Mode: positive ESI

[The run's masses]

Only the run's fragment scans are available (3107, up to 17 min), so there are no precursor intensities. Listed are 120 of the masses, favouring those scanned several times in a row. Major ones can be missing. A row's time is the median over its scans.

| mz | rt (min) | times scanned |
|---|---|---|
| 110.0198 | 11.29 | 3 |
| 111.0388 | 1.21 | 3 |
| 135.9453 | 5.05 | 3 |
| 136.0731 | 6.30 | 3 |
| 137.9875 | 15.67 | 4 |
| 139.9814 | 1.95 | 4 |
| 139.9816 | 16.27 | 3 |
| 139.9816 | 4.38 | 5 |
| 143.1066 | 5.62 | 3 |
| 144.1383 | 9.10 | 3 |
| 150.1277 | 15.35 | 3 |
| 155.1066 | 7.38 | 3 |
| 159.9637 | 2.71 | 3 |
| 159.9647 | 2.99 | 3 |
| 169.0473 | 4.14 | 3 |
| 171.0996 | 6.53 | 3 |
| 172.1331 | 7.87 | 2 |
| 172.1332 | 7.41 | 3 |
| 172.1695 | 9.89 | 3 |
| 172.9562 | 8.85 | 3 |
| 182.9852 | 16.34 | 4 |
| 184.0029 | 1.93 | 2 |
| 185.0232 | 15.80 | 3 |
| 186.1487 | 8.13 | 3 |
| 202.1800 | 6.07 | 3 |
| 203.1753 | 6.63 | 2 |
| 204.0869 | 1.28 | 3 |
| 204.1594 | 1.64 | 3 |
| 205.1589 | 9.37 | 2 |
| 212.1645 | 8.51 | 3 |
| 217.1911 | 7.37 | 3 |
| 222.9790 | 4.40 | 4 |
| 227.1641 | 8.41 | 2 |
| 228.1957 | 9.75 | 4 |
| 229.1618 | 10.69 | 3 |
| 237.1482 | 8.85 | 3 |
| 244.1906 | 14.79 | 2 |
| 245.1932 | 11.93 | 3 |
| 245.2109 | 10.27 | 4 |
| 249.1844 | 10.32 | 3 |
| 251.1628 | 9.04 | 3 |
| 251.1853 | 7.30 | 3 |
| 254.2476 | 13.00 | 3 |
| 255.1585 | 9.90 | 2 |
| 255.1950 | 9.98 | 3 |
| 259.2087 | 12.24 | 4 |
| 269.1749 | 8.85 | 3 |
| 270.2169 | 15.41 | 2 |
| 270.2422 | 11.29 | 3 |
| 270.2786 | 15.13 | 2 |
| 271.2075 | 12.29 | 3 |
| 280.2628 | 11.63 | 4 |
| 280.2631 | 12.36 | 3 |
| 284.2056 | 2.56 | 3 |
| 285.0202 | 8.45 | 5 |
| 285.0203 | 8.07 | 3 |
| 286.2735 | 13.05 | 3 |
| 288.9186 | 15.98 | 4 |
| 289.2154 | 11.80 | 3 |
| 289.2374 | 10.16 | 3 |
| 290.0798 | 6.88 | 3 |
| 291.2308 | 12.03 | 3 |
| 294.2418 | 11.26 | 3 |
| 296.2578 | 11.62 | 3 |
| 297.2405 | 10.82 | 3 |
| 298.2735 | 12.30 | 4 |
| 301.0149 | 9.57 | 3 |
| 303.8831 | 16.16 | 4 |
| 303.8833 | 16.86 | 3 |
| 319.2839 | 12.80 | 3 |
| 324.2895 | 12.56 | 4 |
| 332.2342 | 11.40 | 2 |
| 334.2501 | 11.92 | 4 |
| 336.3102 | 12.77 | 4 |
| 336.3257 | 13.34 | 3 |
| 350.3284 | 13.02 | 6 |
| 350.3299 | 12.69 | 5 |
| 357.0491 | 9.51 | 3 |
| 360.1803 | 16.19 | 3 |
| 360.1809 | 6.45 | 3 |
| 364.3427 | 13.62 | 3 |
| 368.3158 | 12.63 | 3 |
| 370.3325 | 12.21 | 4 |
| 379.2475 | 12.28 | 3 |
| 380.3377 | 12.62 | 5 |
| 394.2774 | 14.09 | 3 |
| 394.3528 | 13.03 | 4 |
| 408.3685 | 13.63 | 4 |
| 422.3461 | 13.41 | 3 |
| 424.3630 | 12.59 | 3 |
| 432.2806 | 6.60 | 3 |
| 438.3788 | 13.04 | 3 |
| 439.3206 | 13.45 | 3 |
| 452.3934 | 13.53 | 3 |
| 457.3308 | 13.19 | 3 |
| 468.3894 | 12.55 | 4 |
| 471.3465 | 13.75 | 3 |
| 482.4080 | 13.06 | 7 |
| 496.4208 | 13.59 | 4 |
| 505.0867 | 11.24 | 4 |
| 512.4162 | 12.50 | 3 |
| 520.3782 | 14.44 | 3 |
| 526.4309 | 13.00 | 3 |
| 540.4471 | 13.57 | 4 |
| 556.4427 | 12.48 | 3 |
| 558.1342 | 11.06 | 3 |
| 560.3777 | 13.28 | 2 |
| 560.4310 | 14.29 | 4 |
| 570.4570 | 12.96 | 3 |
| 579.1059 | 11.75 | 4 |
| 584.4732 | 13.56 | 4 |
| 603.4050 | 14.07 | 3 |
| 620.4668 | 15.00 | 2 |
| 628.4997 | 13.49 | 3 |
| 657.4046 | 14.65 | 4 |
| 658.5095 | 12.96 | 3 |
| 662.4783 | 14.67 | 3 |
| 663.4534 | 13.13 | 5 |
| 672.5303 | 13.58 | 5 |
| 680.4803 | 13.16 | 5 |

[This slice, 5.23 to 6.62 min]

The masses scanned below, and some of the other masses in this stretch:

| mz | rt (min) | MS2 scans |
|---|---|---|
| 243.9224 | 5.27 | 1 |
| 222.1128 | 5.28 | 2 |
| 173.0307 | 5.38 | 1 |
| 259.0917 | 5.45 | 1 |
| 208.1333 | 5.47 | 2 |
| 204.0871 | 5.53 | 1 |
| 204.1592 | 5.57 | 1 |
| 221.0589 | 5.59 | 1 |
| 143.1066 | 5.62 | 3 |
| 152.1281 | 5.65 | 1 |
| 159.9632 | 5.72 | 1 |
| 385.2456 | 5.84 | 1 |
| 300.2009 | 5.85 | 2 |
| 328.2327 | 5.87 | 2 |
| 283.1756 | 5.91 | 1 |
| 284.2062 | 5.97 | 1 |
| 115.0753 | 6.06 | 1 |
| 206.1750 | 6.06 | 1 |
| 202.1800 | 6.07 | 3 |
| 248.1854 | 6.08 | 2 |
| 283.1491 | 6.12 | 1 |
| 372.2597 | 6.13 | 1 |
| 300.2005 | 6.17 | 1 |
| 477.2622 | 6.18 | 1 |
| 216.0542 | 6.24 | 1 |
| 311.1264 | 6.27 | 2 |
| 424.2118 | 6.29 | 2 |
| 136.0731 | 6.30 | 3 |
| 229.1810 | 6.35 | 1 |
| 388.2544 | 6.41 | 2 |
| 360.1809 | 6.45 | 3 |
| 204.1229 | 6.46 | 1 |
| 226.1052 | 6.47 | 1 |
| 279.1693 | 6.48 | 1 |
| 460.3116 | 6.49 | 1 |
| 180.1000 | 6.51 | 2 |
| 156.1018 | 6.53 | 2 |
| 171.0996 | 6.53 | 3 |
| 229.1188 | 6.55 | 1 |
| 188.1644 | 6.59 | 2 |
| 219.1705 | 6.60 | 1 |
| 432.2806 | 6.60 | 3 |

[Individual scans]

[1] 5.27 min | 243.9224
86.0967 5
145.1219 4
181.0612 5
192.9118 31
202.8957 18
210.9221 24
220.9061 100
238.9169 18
Reads as inorganic or metal-containing ion. Confidence 0.80.

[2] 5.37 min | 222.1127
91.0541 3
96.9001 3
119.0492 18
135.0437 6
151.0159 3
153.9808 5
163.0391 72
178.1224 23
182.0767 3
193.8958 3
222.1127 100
Composition C12H16NO3+; not identified further. Confidence 0.99.
Peak formulas, by exact mass:
  222.1127 C12H16NO3+ precursor
  178.1224 C11H16NO+ (CO2 lost)
  163.0391 C9H7O3+ (C3H9N lost)
  135.0437 C8H7O2+ (C4H9NO lost)
  119.0492 C8H7O+
  91.0541 C7H7+

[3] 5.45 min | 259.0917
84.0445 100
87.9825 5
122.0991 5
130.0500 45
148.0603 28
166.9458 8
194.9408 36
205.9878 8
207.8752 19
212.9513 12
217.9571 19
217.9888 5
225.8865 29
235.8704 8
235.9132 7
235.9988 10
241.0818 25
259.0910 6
Likely formula C10H14N2O6 ([M+H]+, ion C10H15N2O6+). Confidence 0.73.
Peak formulas, by exact mass:
  259.0910 C10H15N2O6+ precursor
  241.0818 C10H13N2O5+ (H2O lost)
  148.0603 C5H10NO4+
  130.0500 C5H8NO3+
  84.0445 C4H6NO+
Chance of each structure:
  PyroGlu-Glu, O=C(O)CCC(NC(=O)C1CCC(=O)N1)C(=O)O as [M+H]+, p=13%
  .gamma.-Glutamyl-L-glutamic Acid, NC(CCC(=O)NC(CCC(=O)O)C(=O)O)C(=O)O as [M+H-H2O]+, p=10%
  something else, p=77%

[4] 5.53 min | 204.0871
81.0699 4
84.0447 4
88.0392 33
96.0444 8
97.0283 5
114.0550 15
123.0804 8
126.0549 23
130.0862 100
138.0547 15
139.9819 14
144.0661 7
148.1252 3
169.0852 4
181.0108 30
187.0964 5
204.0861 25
Composition C8H14NO5+; not identified further. Confidence 0.99.
Peak formulas, by exact mass:
  204.0861 C8H14NO5+ precursor
  144.0661 C6H10NO3+ (C2H4O2 lost)
  138.0547 C7H8NO2+
  130.0862 C6H12NO2+ (C2H2O3 lost)
  126.0549 C6H8NO2+ (C2H6O3 lost)
  114.0550 C5H8NO2+ (C3H6O3 lost)
  97.0283 C5H5O2+
  96.0444 C5H6NO+
  88.0392 C3H6NO2+
  84.0447 C4H6NO+

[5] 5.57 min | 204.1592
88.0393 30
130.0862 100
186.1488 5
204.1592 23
Composition C10H22NO3+; not identified further. Confidence 0.99.
Peak formulas, by exact mass:
  204.1592 C10H22NO3+ precursor
  186.1488 C10H20NO2+ (H2O lost)
  130.0862 C6H12NO2+ (C4H10O lost)
  88.0393 C3H6NO2+

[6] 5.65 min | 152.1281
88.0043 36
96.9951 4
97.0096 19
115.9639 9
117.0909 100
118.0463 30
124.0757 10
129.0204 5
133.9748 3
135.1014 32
Likely formula C6H14O3 ([M+NH4]+, ion C6H18NO3+). Confidence 0.99.
Peak formulas, by exact mass:
  135.1014 C6H15O3+ (NH3 lost)
  117.0909 C6H13O2+ (H2O + NH3 lost)
Chance of each structure for C6H14O3 [M+NH4]+:
  2-(2-Ethoxyethoxy)ethanol, CCOCCOCCO, p=10%
  1,1'-oxydi-2-propanol, CC(O)COCC(C)O, p=10%
  3-(3-hydroxypropoxy)propan-1-ol, OCCCOCCCO, p=4%
  Diglyme, COCCOCCOC, p=4%
  something else, p=72%

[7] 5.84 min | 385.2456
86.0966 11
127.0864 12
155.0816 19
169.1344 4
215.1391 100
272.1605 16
Likely formula C18H32N4O5 ([M+H]+, ion C18H33N4O5+). Confidence 1.00. Likely class: Polypeptides.
Peak formulas, by exact mass:
  272.1605 C12H22N3O4+
  215.1391 C10H19N2O3+
  155.0816 C7H11N2O2+
  127.0864 C6H11N2O+
  86.0966 C5H12N+
Chance of each structure for C18H32N4O5 [M+H]+:
  CCC(C)C(N)C(=O)NCC(=O)N1CCCC1C(=O)NC(C(=O)O)C(C)C (in silico), p=11%
  CC(C)CC(N)C(=O)NCC(=O)N1CCCC1C(=O)NC(C(=O)O)C(C)C (in silico), p=11%
  something else, p=78%

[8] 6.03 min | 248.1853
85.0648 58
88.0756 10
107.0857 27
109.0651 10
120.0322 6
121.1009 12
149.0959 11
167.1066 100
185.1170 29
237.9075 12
Composition C12H26NO4+; not identified further. Confidence 0.99.
Peak formulas, by exact mass:
  185.1170 C10H17O3+
  167.1066 C10H15O2+
  149.0959 C10H13O+
  121.1009 C9H13+
  109.0651 C7H9O+
  107.0857 C8H11+
  85.0648 C5H9O+

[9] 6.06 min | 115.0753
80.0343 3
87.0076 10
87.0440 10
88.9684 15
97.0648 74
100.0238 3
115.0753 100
Likely formula C6H10O2 ([M+H]+, ion C6H11O2+). Confidence 0.97.
Peak formulas, by exact mass:
  115.0753 C6H11O2+ precursor
  97.0648 C6H9O+ (H2O lost)
  87.0440 C4H7O2+ (C2H4 lost)
Chance of each structure for C6H10O2 [M+H]+:
  Caprolactone, O=C1CCCCCO1, p=17%
  3-hexenoic acid, CCC=CCC(=O)O, p=7%
  Cyclopentanecarboxylic acid, O=C(O)C1CCCC1, p=4%
  5-Hexanolide, CC1CCCC(=O)O1, p=4%
  something else, p=68%

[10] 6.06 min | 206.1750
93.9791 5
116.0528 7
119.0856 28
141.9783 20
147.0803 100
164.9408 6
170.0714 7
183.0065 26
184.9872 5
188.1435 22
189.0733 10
Best ion formula, uncertain: C10H24NO3+.

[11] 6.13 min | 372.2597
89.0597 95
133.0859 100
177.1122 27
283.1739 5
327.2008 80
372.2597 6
Likely formula C16H34O8 ([M+NH4]+, ion C16H38NO8+). Confidence 0.95. Likely class: Organooxygen compounds.
Peak formulas, by exact mass:
  372.2597 C16H38NO8+ precursor
  327.2008 C14H31O8+ (C2H7N lost)
  283.1739 C12H27O7+ (C4H11NO lost)
  177.1122 C8H17O4+
  133.0859 C6H13O3+
  89.0597 C4H9O2+
Chance of each structure for C16H34O8 [M+NH4]+:
  CCOCCOCCOCCOCCOCCOCCOCCO, p=20%
  something else, p=80%

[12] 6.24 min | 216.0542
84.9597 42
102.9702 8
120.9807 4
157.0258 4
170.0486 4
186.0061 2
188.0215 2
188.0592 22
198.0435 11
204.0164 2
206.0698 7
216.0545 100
Reads as calcium adduct ion (CaC8H13N2ONa+). Confidence 0.62.

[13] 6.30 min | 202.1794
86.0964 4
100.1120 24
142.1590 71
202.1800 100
Likely formula C11H23NO2 ([M+H]+, ion C11H24NO2+). Confidence 0.98.
Peak formulas, by exact mass:
  202.1800 C11H24NO2+ precursor
  142.1590 C9H20N+ (C2H4O2 lost)
  100.1120 C6H14N+
  86.0964 C5H12N+

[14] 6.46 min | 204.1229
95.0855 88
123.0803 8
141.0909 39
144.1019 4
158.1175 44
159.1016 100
Composition C9H18NO4+; not identified further. Confidence 0.99.
Peak formulas, by exact mass:
  159.1016 C8H15O3+ (CH3NO lost)
  158.1175 C8H16NO2+ (CH2O2 lost)
  141.0909 C8H13O2+ (CH5NO2 lost)
  123.0803 C8H11O+
  95.0855 C7H11+

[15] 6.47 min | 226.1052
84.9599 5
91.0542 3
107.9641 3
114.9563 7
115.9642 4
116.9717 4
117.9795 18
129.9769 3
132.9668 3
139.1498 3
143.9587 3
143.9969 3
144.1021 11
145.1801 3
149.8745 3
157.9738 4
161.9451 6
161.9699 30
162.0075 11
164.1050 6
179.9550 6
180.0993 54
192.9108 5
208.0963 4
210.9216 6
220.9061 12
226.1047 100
Best ion formula, uncertain: C9H17NNaO4+.

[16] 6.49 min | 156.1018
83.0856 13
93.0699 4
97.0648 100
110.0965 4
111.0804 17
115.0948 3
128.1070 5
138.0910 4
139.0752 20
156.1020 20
Composition C8H14NO2+; not identified further. Confidence 1.00.
Peak formulas, by exact mass:
  156.1020 C8H14NO2+ precursor
  139.0752 C8H11O2+ (NH3 lost)
  128.1070 C7H14NO+ (CO lost)
  111.0804 C7H11O+ (CH3NO lost)
  110.0965 C7H12N+ (CH2O2 lost)
  97.0648 C6H9O+ (C2H5NO lost)
  83.0856 C6H11+ (C2H3NO2 lost)

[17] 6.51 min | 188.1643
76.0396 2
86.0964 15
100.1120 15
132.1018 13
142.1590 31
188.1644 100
Likely formula C10H21NO2 ([M+H]+, ion C10H22NO2+). Confidence 0.99.
Peak formulas, by exact mass:
  188.1644 C10H22NO2+ precursor
  142.1590 C9H20N+ (CH2O2 lost)
  132.1018 C6H14NO2+ (C4H8 lost)
  100.1120 C6H14N+ (C4H8O2 lost)
  86.0964 C5H12N+
  76.0396 C2H6NO2+
Chance of each structure for C10H21NO2 [M+H]+:
  2-(dibutylamino)acetic acid, CCCCN(CCCC)CC(=O)O, p=36%
  something else, p=64%

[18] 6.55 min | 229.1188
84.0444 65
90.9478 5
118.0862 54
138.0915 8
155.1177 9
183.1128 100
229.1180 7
Tentative: Pyroglutamylvaline (C10H16N2O4, [M+H]+), CC(C)C(NC(=O)C1CCC(=O)N1)C(=O)O, or a close isomer.
Peak formulas, by exact mass:
  229.1180 C10H17N2O4+ precursor
  183.1128 C9H15N2O2+ (CH2O2 lost)
  155.1177 C8H15N2O+ (C2H2O3 lost)
  138.0915 C8H12NO+ (C2H5NO3 lost)
  118.0862 C5H12NO2+
  84.0444 C4H6NO+

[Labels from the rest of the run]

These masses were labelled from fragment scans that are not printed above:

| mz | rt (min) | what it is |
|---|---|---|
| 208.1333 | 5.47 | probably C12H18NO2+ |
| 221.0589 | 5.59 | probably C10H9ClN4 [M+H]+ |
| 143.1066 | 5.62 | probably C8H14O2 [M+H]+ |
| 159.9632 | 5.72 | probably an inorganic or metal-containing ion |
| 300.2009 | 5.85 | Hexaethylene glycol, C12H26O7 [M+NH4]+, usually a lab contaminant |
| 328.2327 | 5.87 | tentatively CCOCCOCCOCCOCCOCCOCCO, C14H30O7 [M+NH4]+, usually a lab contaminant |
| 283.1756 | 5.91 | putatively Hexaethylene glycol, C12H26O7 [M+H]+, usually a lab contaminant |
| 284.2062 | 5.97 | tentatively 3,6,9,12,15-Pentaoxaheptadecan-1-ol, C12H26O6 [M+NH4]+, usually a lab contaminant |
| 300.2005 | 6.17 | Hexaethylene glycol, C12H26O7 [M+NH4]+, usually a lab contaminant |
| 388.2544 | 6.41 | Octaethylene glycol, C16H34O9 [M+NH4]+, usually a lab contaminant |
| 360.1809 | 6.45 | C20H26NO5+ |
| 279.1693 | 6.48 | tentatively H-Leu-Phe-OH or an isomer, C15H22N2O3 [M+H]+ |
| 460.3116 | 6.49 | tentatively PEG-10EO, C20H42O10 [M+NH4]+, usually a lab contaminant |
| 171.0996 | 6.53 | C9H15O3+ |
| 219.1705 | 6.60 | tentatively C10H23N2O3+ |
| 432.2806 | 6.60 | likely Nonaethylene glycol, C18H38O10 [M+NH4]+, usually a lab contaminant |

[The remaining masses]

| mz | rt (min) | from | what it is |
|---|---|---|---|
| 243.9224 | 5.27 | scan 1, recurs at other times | probably an inorganic or metal-containing ion (perhaps background, or a peak's tail) |
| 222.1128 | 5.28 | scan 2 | C12H16NO3+ |
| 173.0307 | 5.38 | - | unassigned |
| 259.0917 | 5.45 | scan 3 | probably C10H14N2O6 [M+H]+ |
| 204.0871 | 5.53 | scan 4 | C8H14NO5+ |
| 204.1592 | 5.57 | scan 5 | C10H22NO3+ |
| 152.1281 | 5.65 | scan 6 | probably C6H14O3 [M+NH4]+ |
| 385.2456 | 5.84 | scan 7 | probably C18H32N4O5 [M+H]+ |
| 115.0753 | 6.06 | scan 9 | probably C6H10O2 [M+H]+ |
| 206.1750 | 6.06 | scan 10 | tentatively C10H24NO3+ |
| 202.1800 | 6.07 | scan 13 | probably C11H23NO2 [M+H]+ |
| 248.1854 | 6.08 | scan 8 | C12H26NO4+ |
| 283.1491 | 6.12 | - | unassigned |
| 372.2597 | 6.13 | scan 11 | probably C16H34O8 [M+NH4]+ |
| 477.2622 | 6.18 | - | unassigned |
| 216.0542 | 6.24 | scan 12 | probably a calcium adduct ion |
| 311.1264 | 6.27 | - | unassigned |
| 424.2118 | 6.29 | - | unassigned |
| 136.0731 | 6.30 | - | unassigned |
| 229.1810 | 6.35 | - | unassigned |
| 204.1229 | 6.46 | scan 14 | C9H18NO4+ |
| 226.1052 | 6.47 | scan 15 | tentatively C9H17NNaO4+ |
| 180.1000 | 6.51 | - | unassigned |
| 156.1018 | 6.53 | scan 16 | C8H14NO2+ |
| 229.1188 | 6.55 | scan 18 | tentatively Pyroglutamylvaline or an isomer, C10H16N2O4 [M+H]+ |
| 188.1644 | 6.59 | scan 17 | probably C10H21NO2 [M+H]+ |